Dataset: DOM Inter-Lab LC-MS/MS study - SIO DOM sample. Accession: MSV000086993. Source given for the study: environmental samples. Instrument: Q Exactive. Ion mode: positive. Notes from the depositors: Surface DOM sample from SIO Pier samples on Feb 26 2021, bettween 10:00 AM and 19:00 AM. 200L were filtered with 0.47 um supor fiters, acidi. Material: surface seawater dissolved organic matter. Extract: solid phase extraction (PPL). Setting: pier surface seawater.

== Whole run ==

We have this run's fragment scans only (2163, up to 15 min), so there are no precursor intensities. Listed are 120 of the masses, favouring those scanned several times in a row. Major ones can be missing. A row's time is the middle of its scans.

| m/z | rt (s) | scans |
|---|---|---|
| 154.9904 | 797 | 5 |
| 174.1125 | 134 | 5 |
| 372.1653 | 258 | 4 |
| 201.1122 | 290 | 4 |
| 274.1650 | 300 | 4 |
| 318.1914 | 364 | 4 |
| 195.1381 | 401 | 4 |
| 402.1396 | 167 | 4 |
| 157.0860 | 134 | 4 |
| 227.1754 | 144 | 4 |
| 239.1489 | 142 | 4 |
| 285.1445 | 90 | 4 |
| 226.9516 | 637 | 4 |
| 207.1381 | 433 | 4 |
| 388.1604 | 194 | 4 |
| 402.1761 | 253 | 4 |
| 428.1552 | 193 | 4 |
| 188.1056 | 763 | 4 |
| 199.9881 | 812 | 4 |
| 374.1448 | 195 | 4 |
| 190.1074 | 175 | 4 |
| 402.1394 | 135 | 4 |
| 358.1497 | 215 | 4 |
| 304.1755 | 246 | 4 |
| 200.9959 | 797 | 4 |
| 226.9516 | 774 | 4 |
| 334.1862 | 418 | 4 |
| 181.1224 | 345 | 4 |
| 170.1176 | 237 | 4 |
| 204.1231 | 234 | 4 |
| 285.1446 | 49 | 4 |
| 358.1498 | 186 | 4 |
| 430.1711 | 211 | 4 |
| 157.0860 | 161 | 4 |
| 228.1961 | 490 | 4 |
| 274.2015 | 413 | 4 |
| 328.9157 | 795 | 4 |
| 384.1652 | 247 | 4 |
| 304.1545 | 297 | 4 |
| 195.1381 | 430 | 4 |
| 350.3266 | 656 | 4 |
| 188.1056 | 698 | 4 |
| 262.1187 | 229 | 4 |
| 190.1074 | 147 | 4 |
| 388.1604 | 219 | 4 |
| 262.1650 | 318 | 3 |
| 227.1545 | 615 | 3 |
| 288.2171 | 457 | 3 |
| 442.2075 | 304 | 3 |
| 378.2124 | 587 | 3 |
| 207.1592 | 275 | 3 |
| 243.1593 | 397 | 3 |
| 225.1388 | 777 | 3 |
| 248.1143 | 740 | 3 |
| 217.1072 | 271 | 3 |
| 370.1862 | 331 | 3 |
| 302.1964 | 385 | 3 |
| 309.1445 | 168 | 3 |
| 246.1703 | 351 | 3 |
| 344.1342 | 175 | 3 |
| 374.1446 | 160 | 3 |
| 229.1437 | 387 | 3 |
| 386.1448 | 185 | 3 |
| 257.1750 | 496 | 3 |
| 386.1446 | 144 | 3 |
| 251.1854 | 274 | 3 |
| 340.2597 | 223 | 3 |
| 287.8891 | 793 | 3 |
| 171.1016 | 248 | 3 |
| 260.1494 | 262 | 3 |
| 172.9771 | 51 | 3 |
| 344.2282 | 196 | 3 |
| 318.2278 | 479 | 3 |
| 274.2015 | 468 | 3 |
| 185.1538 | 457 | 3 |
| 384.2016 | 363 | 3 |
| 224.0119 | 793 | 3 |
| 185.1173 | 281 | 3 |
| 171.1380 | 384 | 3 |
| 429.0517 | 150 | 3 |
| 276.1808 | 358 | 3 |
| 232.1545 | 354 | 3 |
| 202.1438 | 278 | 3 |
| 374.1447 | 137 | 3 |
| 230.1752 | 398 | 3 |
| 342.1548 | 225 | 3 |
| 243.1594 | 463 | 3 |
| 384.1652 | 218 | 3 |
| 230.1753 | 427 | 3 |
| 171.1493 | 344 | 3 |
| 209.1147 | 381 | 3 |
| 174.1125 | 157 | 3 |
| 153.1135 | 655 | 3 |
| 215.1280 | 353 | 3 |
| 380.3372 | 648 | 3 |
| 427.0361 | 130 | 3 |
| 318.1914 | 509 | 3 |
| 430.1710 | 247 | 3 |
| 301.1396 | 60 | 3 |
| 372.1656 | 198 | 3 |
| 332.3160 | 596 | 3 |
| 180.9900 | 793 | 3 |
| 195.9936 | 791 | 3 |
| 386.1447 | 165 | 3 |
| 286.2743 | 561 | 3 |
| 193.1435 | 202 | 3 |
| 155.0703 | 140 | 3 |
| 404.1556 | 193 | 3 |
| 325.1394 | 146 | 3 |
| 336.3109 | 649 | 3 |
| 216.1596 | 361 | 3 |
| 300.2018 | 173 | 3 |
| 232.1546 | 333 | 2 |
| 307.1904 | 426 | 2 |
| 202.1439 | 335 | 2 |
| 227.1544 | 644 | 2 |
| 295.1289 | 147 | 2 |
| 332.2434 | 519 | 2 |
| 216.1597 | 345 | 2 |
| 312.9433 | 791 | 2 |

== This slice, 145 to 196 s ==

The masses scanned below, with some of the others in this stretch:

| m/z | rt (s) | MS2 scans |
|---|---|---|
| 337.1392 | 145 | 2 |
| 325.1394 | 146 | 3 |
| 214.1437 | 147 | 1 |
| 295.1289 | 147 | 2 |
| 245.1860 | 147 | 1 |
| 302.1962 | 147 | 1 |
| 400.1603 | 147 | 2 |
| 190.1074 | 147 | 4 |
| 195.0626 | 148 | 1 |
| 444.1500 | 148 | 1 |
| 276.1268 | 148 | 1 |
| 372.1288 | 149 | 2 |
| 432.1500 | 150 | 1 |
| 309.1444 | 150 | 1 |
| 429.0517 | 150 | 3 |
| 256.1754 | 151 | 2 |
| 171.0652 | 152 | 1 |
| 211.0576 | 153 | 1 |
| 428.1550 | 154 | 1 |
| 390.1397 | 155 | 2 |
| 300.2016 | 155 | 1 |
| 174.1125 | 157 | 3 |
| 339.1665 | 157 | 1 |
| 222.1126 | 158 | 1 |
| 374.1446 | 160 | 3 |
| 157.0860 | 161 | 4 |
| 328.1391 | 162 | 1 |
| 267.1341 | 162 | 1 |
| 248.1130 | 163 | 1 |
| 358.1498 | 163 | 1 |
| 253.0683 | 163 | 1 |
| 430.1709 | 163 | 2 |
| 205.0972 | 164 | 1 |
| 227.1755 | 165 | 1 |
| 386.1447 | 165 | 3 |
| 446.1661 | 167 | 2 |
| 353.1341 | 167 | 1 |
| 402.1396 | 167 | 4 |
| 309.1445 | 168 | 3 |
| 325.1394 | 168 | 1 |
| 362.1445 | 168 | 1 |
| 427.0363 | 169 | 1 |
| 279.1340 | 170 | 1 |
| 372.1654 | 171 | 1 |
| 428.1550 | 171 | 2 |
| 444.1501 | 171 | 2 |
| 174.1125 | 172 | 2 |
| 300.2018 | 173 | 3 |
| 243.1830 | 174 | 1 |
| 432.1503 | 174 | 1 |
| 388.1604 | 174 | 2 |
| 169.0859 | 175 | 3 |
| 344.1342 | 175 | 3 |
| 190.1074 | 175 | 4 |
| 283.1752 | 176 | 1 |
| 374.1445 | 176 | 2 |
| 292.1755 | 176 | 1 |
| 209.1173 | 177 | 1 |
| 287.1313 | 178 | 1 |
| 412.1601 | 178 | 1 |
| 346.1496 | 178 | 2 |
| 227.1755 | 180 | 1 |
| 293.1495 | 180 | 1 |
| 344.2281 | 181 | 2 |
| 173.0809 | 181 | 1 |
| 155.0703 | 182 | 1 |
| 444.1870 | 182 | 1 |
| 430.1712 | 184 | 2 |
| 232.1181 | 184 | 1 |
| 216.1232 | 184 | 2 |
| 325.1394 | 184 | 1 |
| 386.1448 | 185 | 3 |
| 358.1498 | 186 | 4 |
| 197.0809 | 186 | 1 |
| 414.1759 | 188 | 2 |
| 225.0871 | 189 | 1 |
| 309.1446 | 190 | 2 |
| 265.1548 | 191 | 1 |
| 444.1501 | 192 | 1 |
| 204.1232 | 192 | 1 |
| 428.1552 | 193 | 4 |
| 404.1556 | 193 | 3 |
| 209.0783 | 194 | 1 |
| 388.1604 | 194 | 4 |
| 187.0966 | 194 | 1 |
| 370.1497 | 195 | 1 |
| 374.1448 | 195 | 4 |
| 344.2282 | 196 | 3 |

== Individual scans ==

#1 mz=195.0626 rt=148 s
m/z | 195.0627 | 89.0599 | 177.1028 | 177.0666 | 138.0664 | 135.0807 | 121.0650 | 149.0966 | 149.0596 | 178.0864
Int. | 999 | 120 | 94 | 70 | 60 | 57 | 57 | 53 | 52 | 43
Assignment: Composition C8H12NaO4+; not identified further. Another ion of the same compound would help confirm this.

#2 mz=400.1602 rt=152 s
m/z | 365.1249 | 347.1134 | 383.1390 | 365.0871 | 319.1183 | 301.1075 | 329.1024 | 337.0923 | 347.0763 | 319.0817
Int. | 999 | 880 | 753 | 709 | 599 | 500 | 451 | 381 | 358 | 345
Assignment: Composition C18H26NO9+; not identified further.
Peak assignments: 301.1075 C17H17O5+; 319.0817 C16H15O7+; 319.1183 C17H19O6+; 329.1024 C18H17O6+; 337.0923 C16H17O8+; 347.1134 C18H19O7+ (2 H2O + NH3 lost)

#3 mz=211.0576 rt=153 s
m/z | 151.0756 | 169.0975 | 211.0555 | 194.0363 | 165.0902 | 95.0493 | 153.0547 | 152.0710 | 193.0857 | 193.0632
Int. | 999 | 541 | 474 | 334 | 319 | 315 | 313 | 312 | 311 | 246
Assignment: Best ion formula, uncertain: C8H12NaO5+. Another ion of the same compound would help confirm this. Some main peaks are unassigned, so the spectrum may be mixed.

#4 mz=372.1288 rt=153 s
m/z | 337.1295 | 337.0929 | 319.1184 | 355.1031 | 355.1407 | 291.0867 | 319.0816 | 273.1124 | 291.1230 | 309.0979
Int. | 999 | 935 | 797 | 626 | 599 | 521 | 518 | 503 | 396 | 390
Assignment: Composition C16H22NO9+; not identified further.
Peak assignments: 291.0867 C15H15O6+; 309.0979 C15H17O7+ (CH5NO2 lost); 319.0816 C16H15O7+ (2 H2O + NH3 lost); 337.0929 C16H17O8+ (H2O + NH3 lost); 355.1031 C16H19O9+ (NH3 lost)

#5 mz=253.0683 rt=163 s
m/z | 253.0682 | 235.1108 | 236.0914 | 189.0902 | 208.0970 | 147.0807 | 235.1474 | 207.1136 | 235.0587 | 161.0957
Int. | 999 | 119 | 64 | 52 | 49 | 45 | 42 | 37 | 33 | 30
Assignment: Best ion formula, uncertain: C10H14NaO6+. Another ion of the same compound would help confirm this.

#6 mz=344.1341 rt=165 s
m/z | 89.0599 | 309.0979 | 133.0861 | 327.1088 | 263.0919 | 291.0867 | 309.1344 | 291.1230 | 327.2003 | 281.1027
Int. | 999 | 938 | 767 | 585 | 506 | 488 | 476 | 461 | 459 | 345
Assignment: Composition C15H22NO8+; not identified further.
Peak assignments: 89.0599 C4H9O2+; 133.0861 C6H13O3+; 263.0919 C14H15O5+; 281.1027 C14H17O6+ (CH5NO2 lost); 291.0867 C15H15O6+ (2 H2O + NH3 lost); 309.0979 C15H17O7+ (H2O + NH3 lost); 327.1088 C15H19O8+ (NH3 lost)

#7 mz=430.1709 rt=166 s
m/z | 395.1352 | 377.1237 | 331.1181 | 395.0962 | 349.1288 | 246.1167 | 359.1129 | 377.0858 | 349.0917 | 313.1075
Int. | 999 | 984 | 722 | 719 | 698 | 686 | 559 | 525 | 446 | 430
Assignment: Ion C19H28NO10+, likely [M+NH4]+ of C19H24O10; structure open.
Peak assignments: 313.1075 C18H17O5+; 331.1181 C18H19O6+; 349.0917 C17H17O8+; 349.1288 C18H21O7+; 359.1129 C19H19O7+; 377.1237 C19H21O8+ (2 H2O + NH3 lost); 395.1352 C19H23O9+ (H2O + NH3 lost)

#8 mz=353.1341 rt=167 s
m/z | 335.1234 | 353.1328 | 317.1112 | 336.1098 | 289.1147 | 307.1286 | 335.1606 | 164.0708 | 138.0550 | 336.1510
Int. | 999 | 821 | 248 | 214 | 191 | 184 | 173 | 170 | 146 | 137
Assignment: Best ion formula, uncertain: C16H21N2O7+.
Peak assignments: 138.0550 C7H8NO2+; 164.0708 C9H10NO2+ (C7H11NO5 lost); 307.1286 C15H19N2O5+ (CH2O2 lost); 335.1234 C16H19N2O6+ (H2O lost); 353.1328 C16H21N2O7+ (precursor)

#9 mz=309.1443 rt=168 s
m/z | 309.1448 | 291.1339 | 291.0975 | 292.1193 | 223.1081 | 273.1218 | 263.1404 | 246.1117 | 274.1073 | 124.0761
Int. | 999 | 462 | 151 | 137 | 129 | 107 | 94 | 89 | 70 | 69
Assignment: Composition C15H21N2O5+; not identified further.
Peak assignments: 124.0761 C7H10NO+ (C8H11NO4 lost); 223.1081 C11H15N2O3+ (C4H6O2 lost); 274.1073 C15H16NO4+ (H2O + NH3 lost); 291.1339 C15H19N2O4+ (H2O lost); 292.1193 C15H18NO5+ (NH3 lost); 309.1448 C15H21N2O5+ (precursor)

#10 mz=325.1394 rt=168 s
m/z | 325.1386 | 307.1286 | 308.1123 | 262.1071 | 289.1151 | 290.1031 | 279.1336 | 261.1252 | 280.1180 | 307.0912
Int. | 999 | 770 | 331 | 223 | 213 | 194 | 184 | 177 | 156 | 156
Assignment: Composition C15H21N2O6+; not identified further.
Peak assignments: 262.1071 C14H16NO4+ (CH5NO2 lost); 279.1336 C14H19N2O4+ (CH2O2 lost); 280.1180 C14H18NO5+ (CH3NO lost); 290.1031 C15H16NO5+ (H2O + NH3 lost); 307.1286 C15H19N2O5+ (H2O lost); 308.1123 C15H18NO6+ (NH3 lost); 325.1386 C15H21N2O6+ (precursor)

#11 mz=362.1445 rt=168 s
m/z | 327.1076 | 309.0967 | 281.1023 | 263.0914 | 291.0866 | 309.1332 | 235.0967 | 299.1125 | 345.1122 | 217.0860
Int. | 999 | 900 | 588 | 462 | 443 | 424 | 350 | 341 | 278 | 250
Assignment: Ion C15H24NO9+, likely [M+NH4]+ of C15H20O9; structure open.
Peak assignments: 217.0860 C13H13O3+; 235.0967 C13H15O4+; 263.0914 C14H15O5+; 281.1023 C14H17O6+; 291.0866 C15H15O6+; 299.1125 C14H19O7+ (CH5NO2 lost); 309.0967 C15H17O7+ (2 H2O + NH3 lost); 327.1076 C15H19O8+ (H2O + NH3 lost)

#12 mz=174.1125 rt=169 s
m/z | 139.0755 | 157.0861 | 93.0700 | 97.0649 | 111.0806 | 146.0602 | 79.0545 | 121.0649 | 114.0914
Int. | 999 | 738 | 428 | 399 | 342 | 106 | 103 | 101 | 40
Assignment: Ion C8H16NO3+, likely [M+NH4]+ of C8H12O3; structure open.
Peak assignments: 79.0545 C6H7+; 93.0700 C7H9+; 97.0649 C6H9O+ (C2H7NO2 lost); 111.0806 C7H11O+ (CH5NO2 lost); 121.0649 C8H9O+ (2 H2O + NH3 lost); 139.0755 C8H11O2+ (H2O + NH3 lost); 157.0861 C8H13O3+ (NH3 lost)

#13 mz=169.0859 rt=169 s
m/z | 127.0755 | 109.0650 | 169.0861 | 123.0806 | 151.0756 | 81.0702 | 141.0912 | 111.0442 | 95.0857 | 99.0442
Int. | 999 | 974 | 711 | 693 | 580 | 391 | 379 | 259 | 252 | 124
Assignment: Composition C9H13O3+; not identified further.
Peak assignments: 81.0702 C6H9+ (C3H4O3 lost); 95.0857 C7H11+ (C2H2O3 lost); 99.0442 C5H7O2+ (C4H6O lost); 109.0650 C7H9O+ (C2H4O2 lost); 111.0442 C6H7O2+ (C3H6O lost); 123.0806 C8H11O+ (CH2O2 lost); 127.0755 C7H11O2+ (C2H2O lost); 141.0912 C8H13O2+ (CO lost); 151.0756 C9H11O2+ (H2O lost); 169.0861 C9H13O3+ (precursor)
Possible structures for C9H12O3 [M+H]+ (probability): 3-methyl-2-(3-oxobutyl)-2H-furan-5-one, CC(=O)CCC1OC(=O)C=C1C, p=18%; Epoxyoxophorone, CC1(C)CC(=O)C2OC2(C)C1=O, p=4%; 2-(3-oxobutyl)cyclopentane-1,3-dione, CC(=O)CCC1C(=O)CCC1=O, p=3%; CC(=O)CCC1=C(C)COC1=O (in silico), p=3%; not listed, p=72%

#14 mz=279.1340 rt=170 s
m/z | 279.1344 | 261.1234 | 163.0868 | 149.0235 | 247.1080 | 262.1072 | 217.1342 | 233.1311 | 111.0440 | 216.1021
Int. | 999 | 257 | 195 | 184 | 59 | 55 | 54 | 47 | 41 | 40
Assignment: Composition C14H19N2O4+; not identified further.
Peak assignments: 111.0440 C6H7O2+ (C8H12N2O2 lost); 149.0235 C8H5O3+ (C6H14N2O lost); 163.0868 C9H11N2O+ (C5H8O3 lost); 216.1021 C13H14NO2+ (CH5NO2 lost); 217.1342 C13H17N2O+ (CH2O3 lost); 247.1080 C13H15N2O3+ (CH4O lost); 261.1234 C14H17N2O3+ (H2O lost); 262.1072 C14H16NO4+ (NH3 lost); 279.1344 C14H19N2O4+ (precursor)

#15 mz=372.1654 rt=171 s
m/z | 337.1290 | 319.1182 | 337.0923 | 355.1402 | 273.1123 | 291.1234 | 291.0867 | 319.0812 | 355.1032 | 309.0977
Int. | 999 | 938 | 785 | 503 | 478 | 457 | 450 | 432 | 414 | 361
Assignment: Ion C17H26NO8+, likely [M+NH4]+ of C17H22O8; structure open.
Peak assignments: 273.1123 C16H17O4+; 291.0867 C15H15O6+; 291.1234 C16H19O5+; 309.0977 C15H17O7+; 319.1182 C17H19O6+ (2 H2O + NH3 lost); 337.1290 C17H21O7+ (H2O + NH3 lost); 355.1402 C17H23O8+ (NH3 lost)

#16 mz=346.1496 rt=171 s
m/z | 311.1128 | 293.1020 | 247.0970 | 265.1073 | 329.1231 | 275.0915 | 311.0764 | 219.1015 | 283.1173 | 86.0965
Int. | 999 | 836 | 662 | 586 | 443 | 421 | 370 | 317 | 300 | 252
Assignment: Composition C15H24NO8+; not identified further.
Peak assignments: 219.1015 C13H15O3+; 247.0970 C14H15O4+; 265.1073 C14H17O5+; 275.0915 C15H15O5+; 283.1173 C14H19O6+ (CH5NO2 lost); 293.1020 C15H17O6+ (2 H2O + NH3 lost); 311.1128 C15H19O7+ (H2O + NH3 lost); 329.1231 C15H21O8+ (NH3 lost)

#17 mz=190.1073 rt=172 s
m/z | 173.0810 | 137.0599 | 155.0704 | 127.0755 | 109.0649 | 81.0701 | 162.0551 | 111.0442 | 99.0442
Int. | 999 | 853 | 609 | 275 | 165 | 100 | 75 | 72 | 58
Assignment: Composition C8H16NO4+; not identified further.
Peak assignments: 81.0701 C6H9+ (C2H7NO4 lost); 99.0442 C5H7O2+ (C3H9NO2 lost); 109.0649 C7H9O+; 111.0442 C6H7O2+; 127.0755 C7H11O2+ (CH5NO2 lost); 137.0599 C8H9O2+ (2 H2O + NH3 lost); 155.0704 C8H11O3+ (H2O + NH3 lost); 173.0810 C8H13O4+ (NH3 lost)

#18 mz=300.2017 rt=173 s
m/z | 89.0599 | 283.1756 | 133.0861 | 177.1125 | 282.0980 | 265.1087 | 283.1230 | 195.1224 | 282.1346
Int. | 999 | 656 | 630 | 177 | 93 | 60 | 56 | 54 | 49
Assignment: Best structure, with high confidence: Hexaethylene glycol, OCCOCCOCCOCCOCCOCCO (C12H26O7, [M+NH4]+). Class: Organooxygen compounds.
Peak assignments: 89.0599 C4H9O2+ (*CCOCCO); 133.0861 C6H13O3+ (*CCOCCOCCO); 195.1224 C8H19O5+ (*OCCOCCOCCOCCO); 283.1756 C12H27O7+ (NH3 lost)
Possible structures for C12H26O7 [M+NH4]+ (probability): Hexaethylene glycol, OCCOCCOCCOCCOCCOCCO, p=94%; not listed, p=6%

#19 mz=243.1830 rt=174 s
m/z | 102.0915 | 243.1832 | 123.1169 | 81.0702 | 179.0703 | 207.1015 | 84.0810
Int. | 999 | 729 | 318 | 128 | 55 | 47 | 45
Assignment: Small ions: 123.1169 C9H15+, 102.0915 C5H12NO+, 81.0702 C6H9+. No confident formula. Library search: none.

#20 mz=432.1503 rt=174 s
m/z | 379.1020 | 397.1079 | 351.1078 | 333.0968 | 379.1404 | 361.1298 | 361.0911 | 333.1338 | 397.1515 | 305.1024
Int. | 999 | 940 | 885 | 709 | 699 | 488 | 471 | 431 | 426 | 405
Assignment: Ion C18H26NO11+, likely [M+NH4]+ of C18H22O11; structure open.
Peak assignments: 305.1024 C16H17O6+; 333.0968 C17H17O7+; 351.1078 C17H19O8+; 379.1020 C18H19O9+ (2 H2O + NH3 lost)

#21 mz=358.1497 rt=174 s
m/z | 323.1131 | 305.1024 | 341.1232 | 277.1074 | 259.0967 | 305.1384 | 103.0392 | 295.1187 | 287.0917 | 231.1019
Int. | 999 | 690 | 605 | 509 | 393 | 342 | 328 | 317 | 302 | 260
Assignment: Composition C16H24NO8+; not identified further.
Peak assignments: 103.0392 C4H7O3+; 231.1019 C14H15O3+; 259.0967 C15H15O4+; 277.1074 C15H17O5+; 287.0917 C16H15O5+; 295.1187 C15H19O6+ (CH5NO2 lost); 305.1024 C16H17O6+ (2 H2O + NH3 lost); 323.1131 C16H19O7+ (H2O + NH3 lost); 341.1232 C16H21O8+ (NH3 lost)

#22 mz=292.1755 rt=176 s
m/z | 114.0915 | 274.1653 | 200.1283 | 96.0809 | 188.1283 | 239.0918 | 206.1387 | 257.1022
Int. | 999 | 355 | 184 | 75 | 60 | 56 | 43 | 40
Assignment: Ion C13H26NO6+, likely [M+H]+ of C13H25NO6; structure open.
Peak assignments: 96.0809 C6H10N+ (C7H16O6 lost); 114.0915 C6H12NO+ (C7H14O5 lost); 188.1283 C9H18NO3+ (C4H8O3 lost); 200.1283 C10H18NO3+ (C3H8O3 lost); 206.1387 C9H20NO4+ (C4H6O2 lost); 274.1653 C13H24NO5+ (H2O lost)

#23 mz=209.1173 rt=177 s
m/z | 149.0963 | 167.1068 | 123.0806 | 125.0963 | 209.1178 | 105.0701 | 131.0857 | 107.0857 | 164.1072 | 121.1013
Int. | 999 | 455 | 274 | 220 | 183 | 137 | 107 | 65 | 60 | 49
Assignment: Composition C12H17O3+; not identified further.
Peak assignments: 105.0701 C8H9+ (C4H8O3 lost); 107.0857 C8H11+ (C4H6O3 lost); 121.1013 C9H13+ (C3H4O3 lost); 123.0806 C8H11O+ (C4H6O2 lost); 125.0963 C8H13O+ (C4H4O2 lost); 131.0857 C10H11+ (C2H6O3 lost); 149.0963 C10H13O+ (C2H4O2 lost); 167.1068 C10H15O2+ (C2H2O lost); 209.1178 C12H17O3+ (precursor)

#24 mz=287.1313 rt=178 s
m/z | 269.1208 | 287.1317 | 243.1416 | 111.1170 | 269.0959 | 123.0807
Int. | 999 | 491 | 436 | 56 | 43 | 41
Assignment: Best ion formula, uncertain: C14H23O4S+.
Peak assignments: 111.1170 C8H15+ (C6H8O4S lost); 123.0807 C8H11O+ (C6H12O3S lost); 243.1416 C13H23O2S+ (CO2 lost); 269.1208 C14H21O3S+ (H2O lost); 287.1317 C14H23O4S+ (precursor)

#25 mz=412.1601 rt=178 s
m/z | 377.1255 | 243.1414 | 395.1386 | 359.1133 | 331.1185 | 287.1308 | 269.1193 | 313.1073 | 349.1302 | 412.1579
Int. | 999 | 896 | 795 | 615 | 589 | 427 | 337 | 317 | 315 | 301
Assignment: Best ion formula, uncertain: C19H26NO9+. Another ion of the same compound would help confirm this.

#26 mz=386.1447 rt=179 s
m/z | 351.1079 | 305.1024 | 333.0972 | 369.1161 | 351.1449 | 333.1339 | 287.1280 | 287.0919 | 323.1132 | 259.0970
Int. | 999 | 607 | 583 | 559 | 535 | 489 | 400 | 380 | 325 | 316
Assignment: Composition C17H24NO9+; not identified further.
Peak assignments: 259.0970 C15H15O4+; 287.0919 C16H15O5+; 305.1024 C16H17O6+; 323.1132 C16H19O7+ (CH5NO2 lost); 333.0972 C17H17O7+ (2 H2O + NH3 lost); 351.1079 C17H19O8+ (H2O + NH3 lost)

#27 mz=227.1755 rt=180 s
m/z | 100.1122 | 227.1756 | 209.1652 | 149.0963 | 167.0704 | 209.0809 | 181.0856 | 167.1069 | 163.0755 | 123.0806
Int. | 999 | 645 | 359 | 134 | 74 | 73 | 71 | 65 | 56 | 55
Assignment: Best ion formula, uncertain: C12H23N2O2+.
Peak assignments: 100.1122 C6H14N+ (C6H9NO2 lost); 123.0806 C8H11O+ (C4H12N2O lost); 149.0963 C10H13O+; 167.1069 C10H15O2+ (C2H8N2 lost); 209.1652 C12H21N2O+ (H2O lost); 227.1756 C12H23N2O2+ (precursor)

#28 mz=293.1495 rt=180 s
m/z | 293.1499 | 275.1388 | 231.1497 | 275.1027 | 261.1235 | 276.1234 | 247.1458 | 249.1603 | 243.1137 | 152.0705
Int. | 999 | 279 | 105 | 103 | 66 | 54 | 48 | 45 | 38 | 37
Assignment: Composition C15H21N2O4+; not identified further.
Peak assignments: 152.0705 C8H10NO2+ (C7H11NO2 lost); 231.1497 C14H19N2O+ (CH2O3 lost); 243.1137 C14H15N2O2+; 249.1603 C14H21N2O2+ (CO2 lost); 261.1235 C14H17N2O3+ (CH4O lost); 275.1388 C15H19N2O3+ (H2O lost); 276.1234 C15H18NO4+ (NH3 lost); 293.1499 C15H21N2O4+ (precursor)

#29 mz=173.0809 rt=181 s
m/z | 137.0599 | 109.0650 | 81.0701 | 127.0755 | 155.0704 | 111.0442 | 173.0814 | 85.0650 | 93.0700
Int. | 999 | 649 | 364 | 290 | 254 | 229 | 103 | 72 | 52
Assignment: Composition C8H13O4+; not identified further. Possibly formed in the source.
Peak assignments: 81.0701 C6H9+ (C2H4O4 lost); 85.0650 C5H9O+ (C3H4O3 lost); 93.0700 C7H9+ (CH4O4 lost); 109.0650 C7H9O+ (CH2O2 + H2O lost); 111.0442 C6H7O2+ (C2H6O2 lost); 127.0755 C7H11O2+ (CH2O2 lost); 137.0599 C8H9O2+ (2 H2O lost); 155.0704 C8H11O3+ (H2O lost); 173.0814 C8H13O4+ (precursor)

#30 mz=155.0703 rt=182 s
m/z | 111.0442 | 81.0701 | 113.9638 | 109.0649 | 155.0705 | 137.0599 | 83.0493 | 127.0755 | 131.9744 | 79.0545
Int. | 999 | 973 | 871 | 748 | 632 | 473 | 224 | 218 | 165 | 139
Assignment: Composition C8H11O3+; not identified further.
Peak assignments: 79.0545 C6H7+ (C2H4O3 lost); 81.0701 C6H9+ (C2H2O3 lost); 83.0493 C5H7O+ (C3H4O2 lost); 109.0649 C7H9O+ (CH2O2 lost); 111.0442 C6H7O2+ (C2H4O lost); 127.0755 C7H11O2+ (CO lost); 137.0599 C8H9O2+ (H2O lost); 155.0705 C8H11O3+ (precursor)

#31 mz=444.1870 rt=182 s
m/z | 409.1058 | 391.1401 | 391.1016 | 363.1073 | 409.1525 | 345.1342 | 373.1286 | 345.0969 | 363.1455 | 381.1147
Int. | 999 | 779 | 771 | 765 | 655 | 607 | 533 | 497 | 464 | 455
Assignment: Ion C20H30NO10+, likely [M+NH4]+ of C20H26O10; structure open.
Peak assignments: 345.0969 C18H17O7+; 345.1342 C19H21O6+; 363.1073 C18H19O8+; 373.1286 C20H21O7+; 391.1401 C20H23O8+ (2 H2O + NH3 lost)

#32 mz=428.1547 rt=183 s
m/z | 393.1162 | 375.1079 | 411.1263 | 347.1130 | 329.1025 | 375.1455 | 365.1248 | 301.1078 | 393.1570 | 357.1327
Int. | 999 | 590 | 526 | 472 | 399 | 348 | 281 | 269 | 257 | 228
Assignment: Ion C19H26NO10+, likely [M+NH4]+ of C19H22O10; structure open.
Peak assignments: 301.1078 C17H17O5+; 329.1025 C18H17O6+; 347.1130 C18H19O7+; 375.1079 C19H19O8+ (2 H2O + NH3 lost)

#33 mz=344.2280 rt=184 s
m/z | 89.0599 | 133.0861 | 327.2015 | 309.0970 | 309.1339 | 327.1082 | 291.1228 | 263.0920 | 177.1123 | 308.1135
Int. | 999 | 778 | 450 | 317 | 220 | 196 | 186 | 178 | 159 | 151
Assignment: Likely heptaethylene glycol, OCCOCCOCCOCCOCCOCCOCCO or a close isomer (C14H30O8, [M+NH4]+).
Peak assignments: 89.0599 C4H9O2+; 133.0861 C6H13O3+; 177.1123 C8H17O4+; 327.2015 C14H31O8+ (NH3 lost)
Possible structures for C14H30O8 [M+NH4]+ (probability): heptaethylene glycol, OCCOCCOCCOCCOCCOCCOCCO, p=15%; not listed, p=85%

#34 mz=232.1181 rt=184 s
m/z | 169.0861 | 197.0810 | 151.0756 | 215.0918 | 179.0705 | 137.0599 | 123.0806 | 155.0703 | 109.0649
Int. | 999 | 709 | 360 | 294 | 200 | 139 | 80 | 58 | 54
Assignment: Composition C10H18NO5+; not identified further.
Peak assignments: 109.0649 C7H9O+ (C3H9NO4 lost); 123.0806 C8H11O+ (C2H7NO4 lost); 137.0599 C8H9O2+; 151.0756 C9H11O2+; 155.0703 C8H11O3+ (C2H7NO2 lost); 169.0861 C9H13O3+ (CH5NO2 lost); 179.0705 C10H11O3+ (2 H2O + NH3 lost); 197.0810 C10H13O4+ (H2O + NH3 lost); 215.0918 C10H15O5+ (NH3 lost)

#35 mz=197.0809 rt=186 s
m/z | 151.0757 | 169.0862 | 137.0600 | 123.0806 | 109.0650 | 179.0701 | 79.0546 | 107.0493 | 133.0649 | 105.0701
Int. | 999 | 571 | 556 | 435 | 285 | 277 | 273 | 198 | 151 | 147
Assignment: Level 3: related to the [M+H]+ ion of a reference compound, CC(C(=O)O)=C1CCC2(C)CCC(=O)C(C)C2C1=O, with -C5H8 (-68.0626 Da). 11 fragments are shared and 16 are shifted. Formula C10H12O4, [M+H]+. The formula is firmer than the structure.
Peak assignments: 79.0546 C6H7+ (C4H6O4 lost); 105.0701 C8H9+ (C2H4O4 lost); 107.0493 C7H7O+ (C3H6O3 lost); 109.0650 C7H9O+ (C3H4O3 lost); 123.0806 C8H11O+ (C2H2O3 lost); 133.0649 C9H9O+ (CH2O2 + H2O lost); 137.0600 C8H9O2+ (C2H4O2 lost); 151.0757 C9H11O2+ (CH2O2 lost); 169.0862 C9H13O3+ (CO lost); 179.0701 C10H11O3+ (H2O lost)

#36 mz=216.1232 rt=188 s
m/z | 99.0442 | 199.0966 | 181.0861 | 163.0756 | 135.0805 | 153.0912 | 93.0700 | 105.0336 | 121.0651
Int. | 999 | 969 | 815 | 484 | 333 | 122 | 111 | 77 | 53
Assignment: Ion C10H18NO4+, likely [M+NH4]+ of C10H14O4; structure open.
Peak assignments: 93.0700 C7H9+ (C3H9NO4 lost); 99.0442 C5H7O2+ (C5H11NO2 lost); 105.0336 C7H5O+; 121.0651 C8H9O+; 135.0805 C9H11O+; 153.0912 C9H13O2+ (CH5NO2 lost); 163.0756 C10H11O2+ (2 H2O + NH3 lost); 181.0861 C10H13O3+ (H2O + NH3 lost); 199.0966 C10H15O4+ (NH3 lost)

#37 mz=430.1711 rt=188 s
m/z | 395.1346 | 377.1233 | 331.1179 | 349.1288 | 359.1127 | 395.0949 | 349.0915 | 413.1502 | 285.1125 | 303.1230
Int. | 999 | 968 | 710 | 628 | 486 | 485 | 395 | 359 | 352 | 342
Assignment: Ion C19H28NO10+, likely [M+NH4]+ of C19H24O10; structure open.
Peak assignments: 285.1125 C17H17O4+; 303.1230 C17H19O5+; 331.1179 C18H19O6+; 349.0915 C17H17O8+; 349.1288 C18H21O7+; 359.1127 C19H19O7+; 377.1233 C19H21O8+ (2 H2O + NH3 lost); 395.1346 C19H23O9+ (H2O + NH3 lost)

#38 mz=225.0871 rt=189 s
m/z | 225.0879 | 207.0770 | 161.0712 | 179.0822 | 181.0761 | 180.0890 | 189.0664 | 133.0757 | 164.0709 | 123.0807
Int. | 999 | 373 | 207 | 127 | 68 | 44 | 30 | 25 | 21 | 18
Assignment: Ion C10H13N2O4+, likely [M+H]+ of C10H12N2O4; structure open.
Peak assignments: 123.0807 C8H11O+ (C2H2N2O3 lost); 133.0757 C8H9N2+ (C2H4O4 lost); 161.0712 C9H9N2O+ (CH2O2 + H2O lost); 164.0709 C9H10NO2+ (CH3NO2 lost); 179.0822 C9H11N2O2+ (CH2O2 lost); 180.0890 C9H12N2O2+•; 189.0664 C10H9N2O2+ (2 H2O lost); 207.0770 C10H11N2O3+ (H2O lost); 225.0879 C10H13N2O4+ (precursor)

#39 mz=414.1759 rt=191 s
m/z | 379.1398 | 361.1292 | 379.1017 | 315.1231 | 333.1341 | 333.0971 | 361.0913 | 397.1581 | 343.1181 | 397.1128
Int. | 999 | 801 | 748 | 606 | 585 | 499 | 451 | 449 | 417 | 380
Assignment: Ion C19H28NO9+, likely [M+NH4]+ of C19H24O9; structure open.
Peak assignments: 315.1231 C18H19O5+; 333.0971 C17H17O7+; 333.1341 C18H21O6+; 343.1181 C19H19O6+; 361.1292 C19H21O7+ (2 H2O + NH3 lost); 379.1398 C19H23O8+ (H2O + NH3 lost)

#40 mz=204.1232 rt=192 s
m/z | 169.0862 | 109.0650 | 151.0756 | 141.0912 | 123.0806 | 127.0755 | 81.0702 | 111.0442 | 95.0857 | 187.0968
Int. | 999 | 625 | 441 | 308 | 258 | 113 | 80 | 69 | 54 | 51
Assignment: Composition C9H18NO4+; not identified further. Class: Lactones.
Peak assignments: 81.0702 C6H9+ (C3H9NO4 lost); 95.0857 C7H11+ (C2H7NO4 lost); 109.0650 C7H9O+; 111.0442 C6H7O2+; 123.0806 C8H11O+; 127.0755 C7H11O2+ (C2H7NO2 lost); 141.0912 C8H13O2+ (CH5NO2 lost); 151.0756 C9H11O2+ (2 H2O + NH3 lost); 169.0862 C9H13O3+ (H2O + NH3 lost); 187.0968 C9H15O4+ (NH3 lost)

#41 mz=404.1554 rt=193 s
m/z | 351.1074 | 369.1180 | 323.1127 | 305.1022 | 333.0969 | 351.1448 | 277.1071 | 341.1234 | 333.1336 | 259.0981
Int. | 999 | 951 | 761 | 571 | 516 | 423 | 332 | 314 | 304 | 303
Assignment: Ion C17H26NO10+, likely [M+NH4]+ of C17H22O10; structure open.
Peak assignments: 277.1071 C15H17O5+; 305.1022 C16H17O6+; 323.1127 C16H19O7+; 333.0969 C17H17O7+; 341.1234 C16H21O8+ (CH5NO2 lost); 351.1074 C17H19O8+ (2 H2O + NH3 lost); 369.1180 C17H21O9+ (H2O + NH3 lost)

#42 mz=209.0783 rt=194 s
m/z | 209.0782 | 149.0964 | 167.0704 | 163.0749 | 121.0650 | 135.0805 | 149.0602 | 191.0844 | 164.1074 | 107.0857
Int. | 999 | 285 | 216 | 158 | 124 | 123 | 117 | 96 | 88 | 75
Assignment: Best ion formula, uncertain: C9H14NaO4+.

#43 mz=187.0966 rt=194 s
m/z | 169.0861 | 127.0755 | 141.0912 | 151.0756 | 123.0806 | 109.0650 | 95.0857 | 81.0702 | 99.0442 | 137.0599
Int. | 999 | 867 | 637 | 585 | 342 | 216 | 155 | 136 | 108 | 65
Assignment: Composition C9H15O4+; not identified further. Another ion of the same compound would help confirm this.
Peak assignments: 81.0702 C6H9+ (C3H6O4 lost); 95.0857 C7H11+ (C2H4O4 lost); 99.0442 C5H7O2+ (C4H8O2 lost); 109.0650 C7H9O+ (C2H6O3 lost); 123.0806 C8H11O+ (CH2O2 + H2O lost); 127.0755 C7H11O2+ (C2H4O2 lost); 137.0599 C8H9O2+; 141.0912 C8H13O2+ (CH2O2 lost); 151.0756 C9H11O2+ (2 H2O lost); 169.0861 C9H13O3+ (H2O lost)

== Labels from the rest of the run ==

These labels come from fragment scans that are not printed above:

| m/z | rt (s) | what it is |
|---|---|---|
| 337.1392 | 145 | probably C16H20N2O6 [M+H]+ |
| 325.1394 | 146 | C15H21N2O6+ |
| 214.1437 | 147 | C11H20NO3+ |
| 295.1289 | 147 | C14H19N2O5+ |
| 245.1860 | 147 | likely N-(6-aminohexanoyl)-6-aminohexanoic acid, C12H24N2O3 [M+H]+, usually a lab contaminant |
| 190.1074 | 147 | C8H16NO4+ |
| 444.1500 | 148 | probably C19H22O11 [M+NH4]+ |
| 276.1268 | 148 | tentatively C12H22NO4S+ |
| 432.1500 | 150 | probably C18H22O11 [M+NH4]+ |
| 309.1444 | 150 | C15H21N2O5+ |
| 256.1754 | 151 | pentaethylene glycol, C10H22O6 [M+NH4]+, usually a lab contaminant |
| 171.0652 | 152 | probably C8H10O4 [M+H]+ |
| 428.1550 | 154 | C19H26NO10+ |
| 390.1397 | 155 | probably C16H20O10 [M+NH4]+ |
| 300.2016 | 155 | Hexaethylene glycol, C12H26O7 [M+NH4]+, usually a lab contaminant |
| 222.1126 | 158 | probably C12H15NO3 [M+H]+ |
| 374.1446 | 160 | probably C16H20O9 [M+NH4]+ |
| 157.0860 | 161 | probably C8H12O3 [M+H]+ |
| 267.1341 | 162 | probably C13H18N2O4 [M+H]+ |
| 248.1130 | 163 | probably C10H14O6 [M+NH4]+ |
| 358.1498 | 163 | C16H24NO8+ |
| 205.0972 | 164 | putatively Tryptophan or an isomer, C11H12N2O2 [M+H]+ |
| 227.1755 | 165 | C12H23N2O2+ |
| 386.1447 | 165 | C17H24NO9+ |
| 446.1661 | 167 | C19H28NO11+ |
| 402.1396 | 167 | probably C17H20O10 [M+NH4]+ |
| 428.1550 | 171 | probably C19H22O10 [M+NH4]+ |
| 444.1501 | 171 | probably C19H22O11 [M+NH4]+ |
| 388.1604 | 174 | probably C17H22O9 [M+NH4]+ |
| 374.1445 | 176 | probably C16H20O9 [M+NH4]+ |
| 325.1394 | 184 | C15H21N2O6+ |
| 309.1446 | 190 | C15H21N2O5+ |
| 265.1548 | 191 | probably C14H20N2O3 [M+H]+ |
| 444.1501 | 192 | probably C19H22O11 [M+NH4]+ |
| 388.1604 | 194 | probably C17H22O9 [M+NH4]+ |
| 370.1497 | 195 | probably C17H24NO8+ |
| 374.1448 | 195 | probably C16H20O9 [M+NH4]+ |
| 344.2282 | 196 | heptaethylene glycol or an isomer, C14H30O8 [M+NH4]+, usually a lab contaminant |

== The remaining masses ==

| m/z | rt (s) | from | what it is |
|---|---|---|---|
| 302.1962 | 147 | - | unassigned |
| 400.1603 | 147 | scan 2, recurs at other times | C18H26NO9+ (perhaps background, or a peak's tail) |
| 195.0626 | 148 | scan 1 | probably C8H12NaO4+ |
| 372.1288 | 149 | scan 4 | C16H22NO9+ |
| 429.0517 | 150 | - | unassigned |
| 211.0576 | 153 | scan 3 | tentatively C8H12NaO5+ (the spectrum may be mixed) |
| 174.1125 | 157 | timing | probably [M+NH4]+ of the molecule that gives 157.0860 (C8H12O3) |
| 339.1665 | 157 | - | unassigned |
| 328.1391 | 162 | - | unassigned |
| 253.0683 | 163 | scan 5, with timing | probably [M+Na]+ of the molecule that gives 248.1130 (C10H14O6) |
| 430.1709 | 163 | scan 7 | probably C19H24O10 [M+NH4]+ |
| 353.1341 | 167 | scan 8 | tentatively C16H21N2O7+ |
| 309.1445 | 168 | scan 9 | C15H21N2O5+ |
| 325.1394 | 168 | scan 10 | C15H21N2O6+ |
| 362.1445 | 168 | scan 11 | probably C15H20O9 [M+NH4]+ |
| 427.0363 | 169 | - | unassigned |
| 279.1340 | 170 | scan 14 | C14H19N2O4+ |
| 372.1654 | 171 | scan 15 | probably C17H22O8 [M+NH4]+ |
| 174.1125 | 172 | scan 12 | probably C8H12O3 [M+NH4]+ |
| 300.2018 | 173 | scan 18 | Hexaethylene glycol, C12H26O7 [M+NH4]+, usually a lab contaminant |
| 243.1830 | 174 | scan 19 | unassigned |
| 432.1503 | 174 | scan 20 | probably C18H22O11 [M+NH4]+ |
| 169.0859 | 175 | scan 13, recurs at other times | C9H13O3+ (perhaps background, or a peak's tail) |
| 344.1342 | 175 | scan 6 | C15H22NO8+ |
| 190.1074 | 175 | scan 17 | C8H16NO4+ |
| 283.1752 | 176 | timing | probably [M+H]+ of the molecule that gives 300.2018 (Hexaethylene glycol), usually a lab contaminant |
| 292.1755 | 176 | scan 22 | probably C13H25NO6 [M+H]+ |
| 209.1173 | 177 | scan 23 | C12H17O3+ |
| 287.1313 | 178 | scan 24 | tentatively C14H23O4S+ |
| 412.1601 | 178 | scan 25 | tentatively C19H26NO9+ |
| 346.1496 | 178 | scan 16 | C15H24NO8+ |
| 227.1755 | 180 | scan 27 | tentatively C12H23N2O2+ |
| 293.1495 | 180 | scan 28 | C15H21N2O4+ |
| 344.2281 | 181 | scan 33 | likely heptaethylene glycol or an isomer, C14H30O8 [M+NH4]+, usually a lab contaminant |
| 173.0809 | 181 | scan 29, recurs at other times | C8H13O4+ (perhaps background, or a peak's tail) |
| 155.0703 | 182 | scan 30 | C8H11O3+ |
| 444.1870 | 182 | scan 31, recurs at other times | probably C20H26O10 [M+NH4]+ (perhaps background, or a peak's tail) |
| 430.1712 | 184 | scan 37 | probably C19H24O10 [M+NH4]+ |
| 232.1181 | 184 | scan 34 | C10H18NO5+ |
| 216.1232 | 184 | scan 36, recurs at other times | probably C10H14O4 [M+NH4]+ (perhaps background, or a peak's tail) |
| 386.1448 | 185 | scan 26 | C17H24NO9+ |
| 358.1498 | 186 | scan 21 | C16H24NO8+ |
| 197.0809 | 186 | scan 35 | probably C10H12O4 [M+H]+ |
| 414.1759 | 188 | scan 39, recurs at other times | probably C19H24O9 [M+NH4]+ (perhaps background, or a peak's tail) |
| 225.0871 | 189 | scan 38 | probably C10H12N2O4 [M+H]+ |
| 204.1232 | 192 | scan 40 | C9H18NO4+ |
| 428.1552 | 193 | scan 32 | probably C19H22O10 [M+NH4]+ |
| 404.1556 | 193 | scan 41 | probably C17H22O10 [M+NH4]+ |
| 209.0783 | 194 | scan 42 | tentatively C9H14NaO4+ |
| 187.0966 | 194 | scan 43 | probably C9H15O4+ |

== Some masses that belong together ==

- At 161 s, 2 masses probably come from one molecule, C8H12O3: 157.0860 [M+H]+ and 174.1125 [M+NH4]+.
- At 163 s, 2 masses probably come from one molecule, C10H14O6: 248.1130 [M+NH4]+ and 253.0683 [M+Na]+.
- At 173 s, 2 masses probably come from one molecule, Hexaethylene glycol (C12H26O7), usually a lab contaminant: 300.2018 [M+NH4]+ and 283.1752 [M+H]+.